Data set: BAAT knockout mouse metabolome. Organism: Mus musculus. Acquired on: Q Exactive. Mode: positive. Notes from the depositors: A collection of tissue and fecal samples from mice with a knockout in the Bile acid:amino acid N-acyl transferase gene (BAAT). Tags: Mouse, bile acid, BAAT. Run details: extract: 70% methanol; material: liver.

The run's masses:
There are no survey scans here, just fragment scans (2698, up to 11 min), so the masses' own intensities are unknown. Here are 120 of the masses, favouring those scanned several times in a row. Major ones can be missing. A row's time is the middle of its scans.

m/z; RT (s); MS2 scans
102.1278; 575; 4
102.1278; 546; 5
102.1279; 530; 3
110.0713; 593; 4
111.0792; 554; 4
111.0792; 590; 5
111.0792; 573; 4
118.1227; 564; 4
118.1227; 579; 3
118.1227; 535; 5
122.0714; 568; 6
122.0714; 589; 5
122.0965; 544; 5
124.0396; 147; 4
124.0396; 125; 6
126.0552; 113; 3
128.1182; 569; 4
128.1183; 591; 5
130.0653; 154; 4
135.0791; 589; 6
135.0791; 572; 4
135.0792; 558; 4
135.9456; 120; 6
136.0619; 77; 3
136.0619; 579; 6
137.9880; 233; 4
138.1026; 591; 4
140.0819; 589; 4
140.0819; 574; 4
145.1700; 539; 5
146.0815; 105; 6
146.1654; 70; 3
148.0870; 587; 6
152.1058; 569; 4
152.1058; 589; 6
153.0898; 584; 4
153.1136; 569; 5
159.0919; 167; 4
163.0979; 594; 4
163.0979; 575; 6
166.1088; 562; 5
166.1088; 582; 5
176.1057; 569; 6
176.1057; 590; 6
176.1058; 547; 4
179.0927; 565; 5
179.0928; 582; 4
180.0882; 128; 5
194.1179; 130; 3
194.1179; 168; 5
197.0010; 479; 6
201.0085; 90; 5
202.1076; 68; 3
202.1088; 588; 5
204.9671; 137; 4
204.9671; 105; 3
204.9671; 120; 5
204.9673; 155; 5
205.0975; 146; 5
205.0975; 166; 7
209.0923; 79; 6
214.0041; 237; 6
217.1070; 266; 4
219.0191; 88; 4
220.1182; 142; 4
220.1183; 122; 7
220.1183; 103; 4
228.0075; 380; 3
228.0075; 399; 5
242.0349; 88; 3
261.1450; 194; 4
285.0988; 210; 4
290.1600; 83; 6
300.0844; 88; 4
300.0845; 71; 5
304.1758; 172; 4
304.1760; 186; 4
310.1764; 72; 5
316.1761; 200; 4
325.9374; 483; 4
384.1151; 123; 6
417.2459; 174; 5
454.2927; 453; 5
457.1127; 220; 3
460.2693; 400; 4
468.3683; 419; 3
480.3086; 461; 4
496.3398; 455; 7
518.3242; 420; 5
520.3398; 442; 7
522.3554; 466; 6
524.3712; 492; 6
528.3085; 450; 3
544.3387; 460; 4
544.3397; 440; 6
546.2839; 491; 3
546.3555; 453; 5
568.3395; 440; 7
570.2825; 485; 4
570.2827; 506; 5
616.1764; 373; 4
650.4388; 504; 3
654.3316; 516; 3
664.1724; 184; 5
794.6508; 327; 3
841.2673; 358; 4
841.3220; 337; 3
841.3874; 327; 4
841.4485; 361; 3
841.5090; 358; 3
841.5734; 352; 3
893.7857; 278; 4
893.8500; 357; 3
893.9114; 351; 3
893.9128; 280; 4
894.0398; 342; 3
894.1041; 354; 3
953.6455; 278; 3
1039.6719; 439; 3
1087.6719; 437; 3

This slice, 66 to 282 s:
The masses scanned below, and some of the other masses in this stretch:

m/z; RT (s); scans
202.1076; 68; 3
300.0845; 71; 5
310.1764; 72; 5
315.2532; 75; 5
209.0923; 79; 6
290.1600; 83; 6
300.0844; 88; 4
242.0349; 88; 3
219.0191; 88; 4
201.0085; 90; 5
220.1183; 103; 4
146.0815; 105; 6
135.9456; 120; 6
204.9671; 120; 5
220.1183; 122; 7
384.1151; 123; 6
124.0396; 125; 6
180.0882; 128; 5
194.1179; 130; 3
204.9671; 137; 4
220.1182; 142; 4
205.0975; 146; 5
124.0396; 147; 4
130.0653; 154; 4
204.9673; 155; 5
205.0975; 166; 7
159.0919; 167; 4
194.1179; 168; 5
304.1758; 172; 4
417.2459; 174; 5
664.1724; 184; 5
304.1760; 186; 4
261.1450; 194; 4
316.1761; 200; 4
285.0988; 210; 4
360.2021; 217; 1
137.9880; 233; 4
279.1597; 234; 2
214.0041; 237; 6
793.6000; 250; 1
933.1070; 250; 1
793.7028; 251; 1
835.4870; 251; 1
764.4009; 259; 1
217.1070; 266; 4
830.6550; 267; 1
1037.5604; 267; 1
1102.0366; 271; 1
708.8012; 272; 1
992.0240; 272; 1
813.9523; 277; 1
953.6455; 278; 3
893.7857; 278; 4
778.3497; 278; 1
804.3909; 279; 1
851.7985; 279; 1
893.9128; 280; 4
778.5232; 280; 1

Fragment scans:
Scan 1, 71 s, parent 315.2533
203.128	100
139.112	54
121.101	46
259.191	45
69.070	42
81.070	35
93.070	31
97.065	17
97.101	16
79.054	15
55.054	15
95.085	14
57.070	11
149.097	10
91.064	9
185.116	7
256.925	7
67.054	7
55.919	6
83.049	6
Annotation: Putatively Dibutyl sebacate (C18H34O4, [M+H]+): CCCCOC(=O)CCCCCCCCC(=O)OCCCC.
Peak formulas, by exact mass:
55.054 C4H7+
57.070 C4H9+
67.054 C5H7+
69.070 C5H9+
79.054 C6H7+
81.070 C6H9+
83.049 C5H7O+
93.070 C7H9+
95.085 C7H11+
97.065 C6H9O+
97.101 C7H13+
121.101 C9H13+
139.112 C9H15O+
149.097 C10H13O+
185.116 C10H17O3+
203.128 C10H19O4+
259.191 C14H27O4+ (loss of C4H8)

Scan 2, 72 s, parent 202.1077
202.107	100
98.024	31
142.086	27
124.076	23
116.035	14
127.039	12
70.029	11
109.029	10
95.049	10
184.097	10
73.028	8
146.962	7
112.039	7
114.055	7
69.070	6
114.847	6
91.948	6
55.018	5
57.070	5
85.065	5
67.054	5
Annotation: Composition C9H16NO4+; not identified further.
Peak formulas, by exact mass:
55.018 C3H3O+
57.070 C4H9+
67.054 C5H7+
69.070 C5H9+
70.029 C3H4NO+
73.028 C3H5O2+
85.065 C5H9O+
95.049 C6H7O+
98.024 C4H4NO2+
109.029 C6H5O2+
112.039 C5H6NO2+ (loss of C4H10O2)
114.055 C5H8NO2+ (loss of C4H8O2)
116.035 C4H6NO3+ (loss of C5H10O)
124.076 C7H10NO+ (loss of C2H6O3)
127.039 C6H7O3+ (loss of C3H9NO)
142.086 C7H12NO2+ (loss of C2H4O2)
184.097 C9H14NO3+ (loss of H2O)
202.107 precursor

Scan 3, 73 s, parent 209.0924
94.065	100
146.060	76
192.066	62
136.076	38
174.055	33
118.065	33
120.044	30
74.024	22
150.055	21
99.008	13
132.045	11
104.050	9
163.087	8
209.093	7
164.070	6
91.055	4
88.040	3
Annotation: C10H12N2O3, seen as [M+H]+. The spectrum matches Kynurenine, Nc1ccccc1C(=O)CC(N)C(=O)O (MSI level 2).
Peak formulas, by exact mass:
74.024 C2H4NO2+
88.040 C3H6NO2+
94.065 C6H8N+
99.008 C4H3O3+
104.050 C7H6N+
118.065 C8H8N+ (loss of C2H5NO3)
120.044 C7H6NO+ (loss of C3H7NO2)
132.045 C8H6NO+ (loss of C2H7NO2)
136.076 C8H10NO+ (loss of C2H3NO2)
146.060 C9H8NO+ (loss of CH5NO2)
150.055 C8H8NO2+ (loss of C2H5NO)
163.087 C9H11N2O+ (loss of CH2O2)
164.070 C9H10NO2+ (loss of CH3NO)
174.055 C10H8NO2+ (loss of H2O + NH3)
192.066 C10H10NO3+ (loss of NH3)
209.093 precursor

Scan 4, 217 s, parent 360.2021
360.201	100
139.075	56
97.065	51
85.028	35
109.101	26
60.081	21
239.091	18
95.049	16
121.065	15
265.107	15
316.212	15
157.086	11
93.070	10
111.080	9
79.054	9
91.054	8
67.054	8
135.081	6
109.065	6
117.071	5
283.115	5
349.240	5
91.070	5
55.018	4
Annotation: C17H30NO7+; most likely C17H29NO7 as [M+H]+. No structure assigned. Likely class: Fatty Acyls.
Chance of each structure for C17H29NO7 [M+H]+:
0.11 C[N+](C)(C)CC(CC(=O)[O-])OC(=O)CC1CCC(CCCC(=O)O)O1 (in silico)
0.89 something else
Peak formulas, by exact mass:
55.018 C3H3O+
60.081 C3H10N+
67.054 C5H7+
79.054 C6H7+
85.028 C4H5O2+
91.054 C7H7+
93.070 C7H9+
95.049 C6H7O+
97.065 C6H9O+
109.065 C7H9O+
109.101 C8H13+
111.080 C7H11O+
117.071 C9H9+
121.065 C8H9O+
135.081 C9H11O+
139.075 C8H11O2+
157.086 C8H13O3+
265.107 C14H17O5+
316.212 C16H30NO5+ (loss of CO2)
360.201 precursor

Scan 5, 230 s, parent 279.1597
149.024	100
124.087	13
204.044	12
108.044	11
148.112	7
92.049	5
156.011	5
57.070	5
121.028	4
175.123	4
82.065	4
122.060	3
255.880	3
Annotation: C16H23O4+; most likely C16H22O4 as [M+H]+. No structure assigned. Likely class: Benzene and substituted derivatives.
Chance of each structure for C16H22O4 [M+H]+:
0.12 Dibutyl phthalate, CCCCOC(=O)c1ccccc1C(=O)OCCCC
0.11 Diisobutyl phthalate, CC(C)COC(=O)c1ccccc1C(=O)OCC(C)C
0.04 Octyl hydrogen phthalate, CCCCCCCCOC(=O)c1ccccc1C(=O)O
0.73 something else
Peak formulas, by exact mass:
57.070 C4H9+
121.028 C7H5O2+
149.024 C8H5O3+

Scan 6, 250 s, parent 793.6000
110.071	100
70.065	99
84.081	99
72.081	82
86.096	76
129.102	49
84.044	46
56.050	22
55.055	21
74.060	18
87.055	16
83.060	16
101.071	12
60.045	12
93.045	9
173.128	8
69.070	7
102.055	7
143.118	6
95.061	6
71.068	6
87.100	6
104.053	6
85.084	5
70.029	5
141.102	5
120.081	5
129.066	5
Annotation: Small ions: 173.128 C8H17N2O2+, 143.118 C7H15N2O+, 141.102 C7H13N2O+, 110.071 C5H8N3+, 102.055 C4H8NO2+, 101.071 C4H9N2O+, 95.061 C5H7N2+, 93.045 C5H5N2+, 87.055 C3H7N2O+, 86.096 C5H12N+, 84.081 C5H10N+, 84.044 C4H6NO+, 83.060 C4H7N2+, 74.060 C3H8NO+, 72.081 C4H10N+, 70.065 C4H8N+, 70.029 C3H4NO+, 69.070 C5H9+, 60.045 C2H6NO+, 56.050 C3H6N+, 55.055 C4H7+.

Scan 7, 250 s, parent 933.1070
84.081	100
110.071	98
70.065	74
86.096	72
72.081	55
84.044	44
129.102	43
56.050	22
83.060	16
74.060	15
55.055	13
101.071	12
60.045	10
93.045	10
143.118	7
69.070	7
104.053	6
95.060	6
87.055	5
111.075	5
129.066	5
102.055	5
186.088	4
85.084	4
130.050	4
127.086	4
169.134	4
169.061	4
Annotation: Small ions: 143.118 C7H15N2O+, 110.071 C5H8N3+, 101.071 C4H9N2O+, 95.060 C5H7N2+, 93.045 C5H5N2+, 87.055 C3H7N2O+, 86.096 C5H12N+, 84.081 C5H10N+, 84.044 C4H6NO+, 83.060 C4H7N2+, 74.060 C3H8NO+, 72.081 C4H10N+, 70.065 C4H8N+, 69.070 C5H9+, 60.045 C2H6NO+, 56.050 C3H6N+, 55.055 C4H7+.

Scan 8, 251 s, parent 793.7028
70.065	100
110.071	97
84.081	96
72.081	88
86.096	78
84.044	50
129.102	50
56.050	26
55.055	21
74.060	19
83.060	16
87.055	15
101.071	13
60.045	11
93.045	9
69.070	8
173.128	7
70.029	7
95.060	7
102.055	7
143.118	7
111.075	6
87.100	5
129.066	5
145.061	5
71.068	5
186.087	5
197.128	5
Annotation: Small ions: 173.128 C8H17N2O2+, 145.061 C5H9N2O3+, 143.118 C7H15N2O+, 129.066 C5H9N2O2+, 110.071 C5H8N3+, 102.055 C4H8NO2+, 101.071 C4H9N2O+, 95.060 C5H7N2+, 93.045 C5H5N2+, 87.055 C3H7N2O+, 86.096 C5H12N+, 84.081 C5H10N+, 84.044 C4H6NO+, 83.060 C4H7N2+, 74.060 C3H8NO+, 72.081 C4H10N+, 70.065 C4H8N+, 70.029 C3H4NO+, 69.070 C5H9+, 60.045 C2H6NO+, 56.050 C3H6N+, 55.055 C4H7+.

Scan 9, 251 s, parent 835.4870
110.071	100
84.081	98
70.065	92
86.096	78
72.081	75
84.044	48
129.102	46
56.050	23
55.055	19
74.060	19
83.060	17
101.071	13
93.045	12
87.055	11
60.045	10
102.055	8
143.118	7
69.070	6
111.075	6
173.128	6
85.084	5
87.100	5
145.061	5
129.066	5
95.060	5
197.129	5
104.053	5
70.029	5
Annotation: Small ions: 173.128 C8H17N2O2+, 145.061 C5H9N2O3+, 143.118 C7H15N2O+, 110.071 C5H8N3+, 102.055 C4H8NO2+, 101.071 C4H9N2O+, 93.045 C5H5N2+, 87.055 C3H7N2O+, 86.096 C5H12N+, 84.081 C5H10N+, 84.044 C4H6NO+, 83.060 C4H7N2+, 74.060 C3H8NO+, 72.081 C4H10N+, 70.065 C4H8N+, 69.070 C5H9+, 60.045 C2H6NO+, 56.050 C3H6N+, 55.055 C4H7+.

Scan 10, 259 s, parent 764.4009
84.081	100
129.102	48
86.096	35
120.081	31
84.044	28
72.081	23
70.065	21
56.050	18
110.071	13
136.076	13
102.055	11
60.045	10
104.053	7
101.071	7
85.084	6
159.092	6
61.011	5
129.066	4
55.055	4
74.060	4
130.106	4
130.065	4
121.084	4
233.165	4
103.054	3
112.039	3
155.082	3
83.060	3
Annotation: Small ions: 159.092 C10H11N2+, 136.076 C8H10NO+, 110.071 C5H8N3+, 102.055 C4H8NO2+, 101.071 C4H9N2O+, 86.096 C5H12N+, 84.081 C5H10N+, 84.044 C4H6NO+, 72.081 C4H10N+, 70.065 C4H8N+, 60.045 C2H6NO+, 56.050 C3H6N+.

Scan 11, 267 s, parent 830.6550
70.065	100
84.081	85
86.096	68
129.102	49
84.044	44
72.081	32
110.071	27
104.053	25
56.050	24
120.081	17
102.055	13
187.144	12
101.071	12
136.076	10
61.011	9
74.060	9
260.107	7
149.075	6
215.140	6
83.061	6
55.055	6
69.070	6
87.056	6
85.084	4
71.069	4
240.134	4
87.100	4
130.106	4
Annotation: Small ions: 136.076 C8H10NO+, 110.071 C5H8N3+, 102.055 C4H8NO2+, 101.071 C4H9N2O+, 87.056 C3H7N2O+, 86.096 C5H12N+, 84.081 C5H10N+, 84.044 C4H6NO+, 83.061 C4H7N2+, 74.060 C3H8NO+, 72.081 C4H10N+, 70.065 C4H8N+, 69.070 C5H9+, 56.050 C3H6N+, 55.055 C4H7+.

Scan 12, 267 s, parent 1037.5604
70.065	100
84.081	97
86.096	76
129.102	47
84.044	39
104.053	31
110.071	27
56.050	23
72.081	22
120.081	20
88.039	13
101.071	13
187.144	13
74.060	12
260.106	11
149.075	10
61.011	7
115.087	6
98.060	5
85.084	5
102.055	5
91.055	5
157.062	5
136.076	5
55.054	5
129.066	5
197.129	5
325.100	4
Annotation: Small ions: 115.087 C5H11N2O+, 110.071 C5H8N3+, 101.071 C4H9N2O+, 98.060 C5H8NO+, 88.039 C3H6NO2+, 86.096 C5H12N+, 84.081 C5H10N+, 84.044 C4H6NO+, 74.060 C3H8NO+, 72.081 C4H10N+, 70.065 C4H8N+, 56.050 C3H6N+.

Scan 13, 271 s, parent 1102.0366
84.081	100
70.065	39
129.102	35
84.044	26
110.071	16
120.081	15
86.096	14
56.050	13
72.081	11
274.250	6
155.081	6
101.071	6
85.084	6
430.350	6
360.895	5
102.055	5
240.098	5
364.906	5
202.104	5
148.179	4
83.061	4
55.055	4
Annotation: Small ions: 155.081 C7H11N2O2+, 110.071 C5H8N3+, 102.055 C4H8NO2+, 101.071 C4H9N2O+, 86.096 C5H12N+, 84.081 C5H10N+, 84.044 C4H6NO+, 72.081 C4H10N+, 70.065 C4H8N+, 56.050 C3H6N+.

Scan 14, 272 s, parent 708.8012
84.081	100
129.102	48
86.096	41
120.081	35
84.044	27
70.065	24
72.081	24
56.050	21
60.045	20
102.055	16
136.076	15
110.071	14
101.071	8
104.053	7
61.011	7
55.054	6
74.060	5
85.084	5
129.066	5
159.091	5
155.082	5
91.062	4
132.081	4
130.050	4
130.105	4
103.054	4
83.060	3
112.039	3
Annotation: Small ions: 136.076 C8H10NO+, 129.066 C5H9N2O2+, 110.071 C5H8N3+, 102.055 C4H8NO2+, 101.071 C4H9N2O+, 86.096 C5H12N+, 84.081 C5H10N+, 84.044 C4H6NO+, 74.060 C3H8NO+, 72.081 C4H10N+, 70.065 C4H8N+, 60.045 C2H6NO+, 56.050 C3H6N+, 55.054 C4H7+.

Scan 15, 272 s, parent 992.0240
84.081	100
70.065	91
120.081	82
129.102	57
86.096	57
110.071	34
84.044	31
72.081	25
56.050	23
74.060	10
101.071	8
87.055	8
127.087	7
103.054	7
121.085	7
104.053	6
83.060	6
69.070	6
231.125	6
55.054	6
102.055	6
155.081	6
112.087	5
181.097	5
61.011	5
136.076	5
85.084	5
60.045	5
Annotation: Small ions: 155.081 C7H11N2O2+, 136.076 C8H10NO+, 127.087 C6H11N2O+, 112.087 C5H10N3+, 110.071 C5H8N3+, 103.054 C8H7+, 102.055 C4H8NO2+, 101.071 C4H9N2O+, 87.055 C3H7N2O+, 86.096 C5H12N+, 84.081 C5H10N+, 84.044 C4H6NO+, 83.060 C4H7N2+, 74.060 C3H8NO+, 72.081 C4H10N+, 70.065 C4H8N+, 69.070 C5H9+, 60.045 C2H6NO+, 56.050 C3H6N+, 55.054 C4H7+.

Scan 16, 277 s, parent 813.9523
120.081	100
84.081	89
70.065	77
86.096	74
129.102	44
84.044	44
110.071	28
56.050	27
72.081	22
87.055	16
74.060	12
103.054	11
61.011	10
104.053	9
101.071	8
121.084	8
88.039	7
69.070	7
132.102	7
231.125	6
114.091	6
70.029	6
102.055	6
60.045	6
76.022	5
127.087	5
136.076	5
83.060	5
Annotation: Small ions: 132.102 C6H14NO2+, 114.091 C6H12NO+, 110.071 C5H8N3+, 103.054 C8H7+, 102.055 C4H8NO2+, 101.071 C4H9N2O+, 88.039 C3H6NO2+, 87.055 C3H7N2O+, 86.096 C5H12N+, 84.081 C5H10N+, 84.044 C4H6NO+, 74.060 C3H8NO+, 72.081 C4H10N+, 70.065 C4H8N+, 70.029 C3H4NO+, 69.070 C5H9+, 60.045 C2H6NO+, 56.050 C3H6N+.

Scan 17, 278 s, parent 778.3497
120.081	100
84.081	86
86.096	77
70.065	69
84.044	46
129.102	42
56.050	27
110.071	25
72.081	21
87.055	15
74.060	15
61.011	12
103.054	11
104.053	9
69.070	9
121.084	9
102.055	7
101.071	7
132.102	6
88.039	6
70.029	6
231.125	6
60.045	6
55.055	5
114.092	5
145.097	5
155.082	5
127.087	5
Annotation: Small ions: 132.102 C6H14NO2+, 114.092 C6H12NO+, 110.071 C5H8N3+, 103.054 C8H7+, 102.055 C4H8NO2+, 101.071 C4H9N2O+, 88.039 C3H6NO2+, 87.055 C3H7N2O+, 86.096 C5H12N+, 84.081 C5H10N+, 84.044 C4H6NO+, 74.060 C3H8NO+, 72.081 C4H10N+, 70.065 C4H8N+, 70.029 C3H4NO+, 69.070 C5H9+, 60.045 C2H6NO+, 56.050 C3H6N+, 55.055 C4H7+.

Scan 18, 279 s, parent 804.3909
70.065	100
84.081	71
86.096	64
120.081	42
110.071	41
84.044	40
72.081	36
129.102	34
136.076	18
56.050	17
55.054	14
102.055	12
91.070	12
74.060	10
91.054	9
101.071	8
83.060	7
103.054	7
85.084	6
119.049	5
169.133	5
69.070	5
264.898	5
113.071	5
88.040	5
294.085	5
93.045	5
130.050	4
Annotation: Small ions: 169.133 C9H17N2O+, 136.076 C8H10NO+, 110.071 C5H8N3+, 103.054 C8H7+, 102.055 C4H8NO2+, 101.071 C4H9N2O+, 91.054 C7H7+, 86.096 C5H12N+, 84.081 C5H10N+, 84.044 C4H6NO+, 83.060 C4H7N2+, 74.060 C3H8NO+, 72.081 C4H10N+, 70.065 C4H8N+, 56.050 C3H6N+, 55.054 C4H7+.

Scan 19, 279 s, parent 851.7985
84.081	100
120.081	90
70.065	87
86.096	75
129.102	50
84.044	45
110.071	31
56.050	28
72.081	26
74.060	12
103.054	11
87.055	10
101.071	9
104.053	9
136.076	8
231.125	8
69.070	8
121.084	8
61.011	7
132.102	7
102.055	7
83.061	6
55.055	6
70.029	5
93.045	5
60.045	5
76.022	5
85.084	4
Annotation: Small ions: 136.076 C8H10NO+, 132.102 C6H14NO2+, 110.071 C5H8N3+, 103.054 C8H7+, 102.055 C4H8NO2+, 101.071 C4H9N2O+, 87.055 C3H7N2O+, 86.096 C5H12N+, 84.081 C5H10N+, 84.044 C4H6NO+, 83.061 C4H7N2+, 74.060 C3H8NO+, 72.081 C4H10N+, 70.065 C4H8N+, 70.029 C3H4NO+, 69.070 C5H9+, 56.050 C3H6N+, 55.055 C4H7+.

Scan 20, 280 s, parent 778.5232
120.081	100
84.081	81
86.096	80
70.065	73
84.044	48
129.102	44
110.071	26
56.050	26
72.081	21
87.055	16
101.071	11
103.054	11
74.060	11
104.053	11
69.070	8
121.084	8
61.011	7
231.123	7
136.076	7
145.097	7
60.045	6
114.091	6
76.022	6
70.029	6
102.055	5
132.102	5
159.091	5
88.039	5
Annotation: Small ions: 159.091 C10H11N2+, 145.097 C6H13N2O2+, 136.076 C8H10NO+, 132.102 C6H14NO2+, 114.091 C6H12NO+, 110.071 C5H8N3+, 103.054 C8H7+, 102.055 C4H8NO2+, 101.071 C4H9N2O+, 87.055 C3H7N2O+, 86.096 C5H12N+, 84.081 C5H10N+, 84.044 C4H6NO+, 74.060 C3H8NO+, 72.081 C4H10N+, 70.065 C4H8N+, 70.029 C3H4NO+, 69.070 C5H9+, 60.045 C2H6NO+, 56.050 C3H6N+.

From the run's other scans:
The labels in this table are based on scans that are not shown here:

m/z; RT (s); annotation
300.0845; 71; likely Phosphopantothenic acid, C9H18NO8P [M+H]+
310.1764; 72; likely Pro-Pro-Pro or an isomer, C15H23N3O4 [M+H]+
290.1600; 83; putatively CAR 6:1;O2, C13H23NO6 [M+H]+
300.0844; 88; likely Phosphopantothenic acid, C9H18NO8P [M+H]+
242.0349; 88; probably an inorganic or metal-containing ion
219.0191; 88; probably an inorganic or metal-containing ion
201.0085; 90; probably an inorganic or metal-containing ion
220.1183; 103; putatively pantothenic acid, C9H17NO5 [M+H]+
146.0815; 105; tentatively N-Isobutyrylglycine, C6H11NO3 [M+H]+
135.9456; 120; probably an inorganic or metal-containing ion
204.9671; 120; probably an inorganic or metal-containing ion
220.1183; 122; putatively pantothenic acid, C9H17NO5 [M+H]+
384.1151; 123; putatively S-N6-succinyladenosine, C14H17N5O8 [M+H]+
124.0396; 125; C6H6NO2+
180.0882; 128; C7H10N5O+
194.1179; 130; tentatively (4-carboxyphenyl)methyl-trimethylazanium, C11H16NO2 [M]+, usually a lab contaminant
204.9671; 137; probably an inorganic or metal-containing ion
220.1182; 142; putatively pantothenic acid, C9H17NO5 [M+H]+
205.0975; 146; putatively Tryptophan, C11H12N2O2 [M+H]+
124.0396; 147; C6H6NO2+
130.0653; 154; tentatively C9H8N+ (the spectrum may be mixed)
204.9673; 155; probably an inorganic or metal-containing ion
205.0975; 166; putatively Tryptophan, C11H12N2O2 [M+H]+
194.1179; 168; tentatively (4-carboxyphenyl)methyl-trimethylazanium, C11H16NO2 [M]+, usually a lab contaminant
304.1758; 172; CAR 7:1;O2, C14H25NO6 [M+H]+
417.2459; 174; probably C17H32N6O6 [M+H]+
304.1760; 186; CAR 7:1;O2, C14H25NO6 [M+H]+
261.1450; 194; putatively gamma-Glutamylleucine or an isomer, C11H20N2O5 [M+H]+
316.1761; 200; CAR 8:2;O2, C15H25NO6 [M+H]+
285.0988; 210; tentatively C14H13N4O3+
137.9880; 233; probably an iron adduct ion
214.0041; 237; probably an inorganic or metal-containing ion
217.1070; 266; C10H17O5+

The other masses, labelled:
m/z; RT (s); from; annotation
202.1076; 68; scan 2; C9H16NO4+
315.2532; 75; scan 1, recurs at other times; putatively Dibutyl sebacate, C18H34O4 [M+H]+, usually a lab contaminant (perhaps background, or a peak's tail)
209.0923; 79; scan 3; putatively Kynurenine, C10H12N2O3 [M+H]+
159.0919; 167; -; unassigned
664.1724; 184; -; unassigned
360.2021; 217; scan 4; probably C17H29NO7 [M+H]+
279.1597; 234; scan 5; probably C16H22O4 [M+H]+
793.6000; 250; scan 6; unassigned
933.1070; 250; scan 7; unassigned
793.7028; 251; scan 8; unassigned
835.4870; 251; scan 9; unassigned
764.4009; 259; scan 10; unassigned
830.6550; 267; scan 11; unassigned
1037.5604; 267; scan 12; unassigned
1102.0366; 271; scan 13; unassigned
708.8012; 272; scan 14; unassigned
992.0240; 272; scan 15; unassigned
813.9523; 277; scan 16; unassigned
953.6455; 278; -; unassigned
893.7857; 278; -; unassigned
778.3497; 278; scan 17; unassigned
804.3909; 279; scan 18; unassigned
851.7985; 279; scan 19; unassigned
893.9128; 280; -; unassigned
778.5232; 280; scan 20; unassigned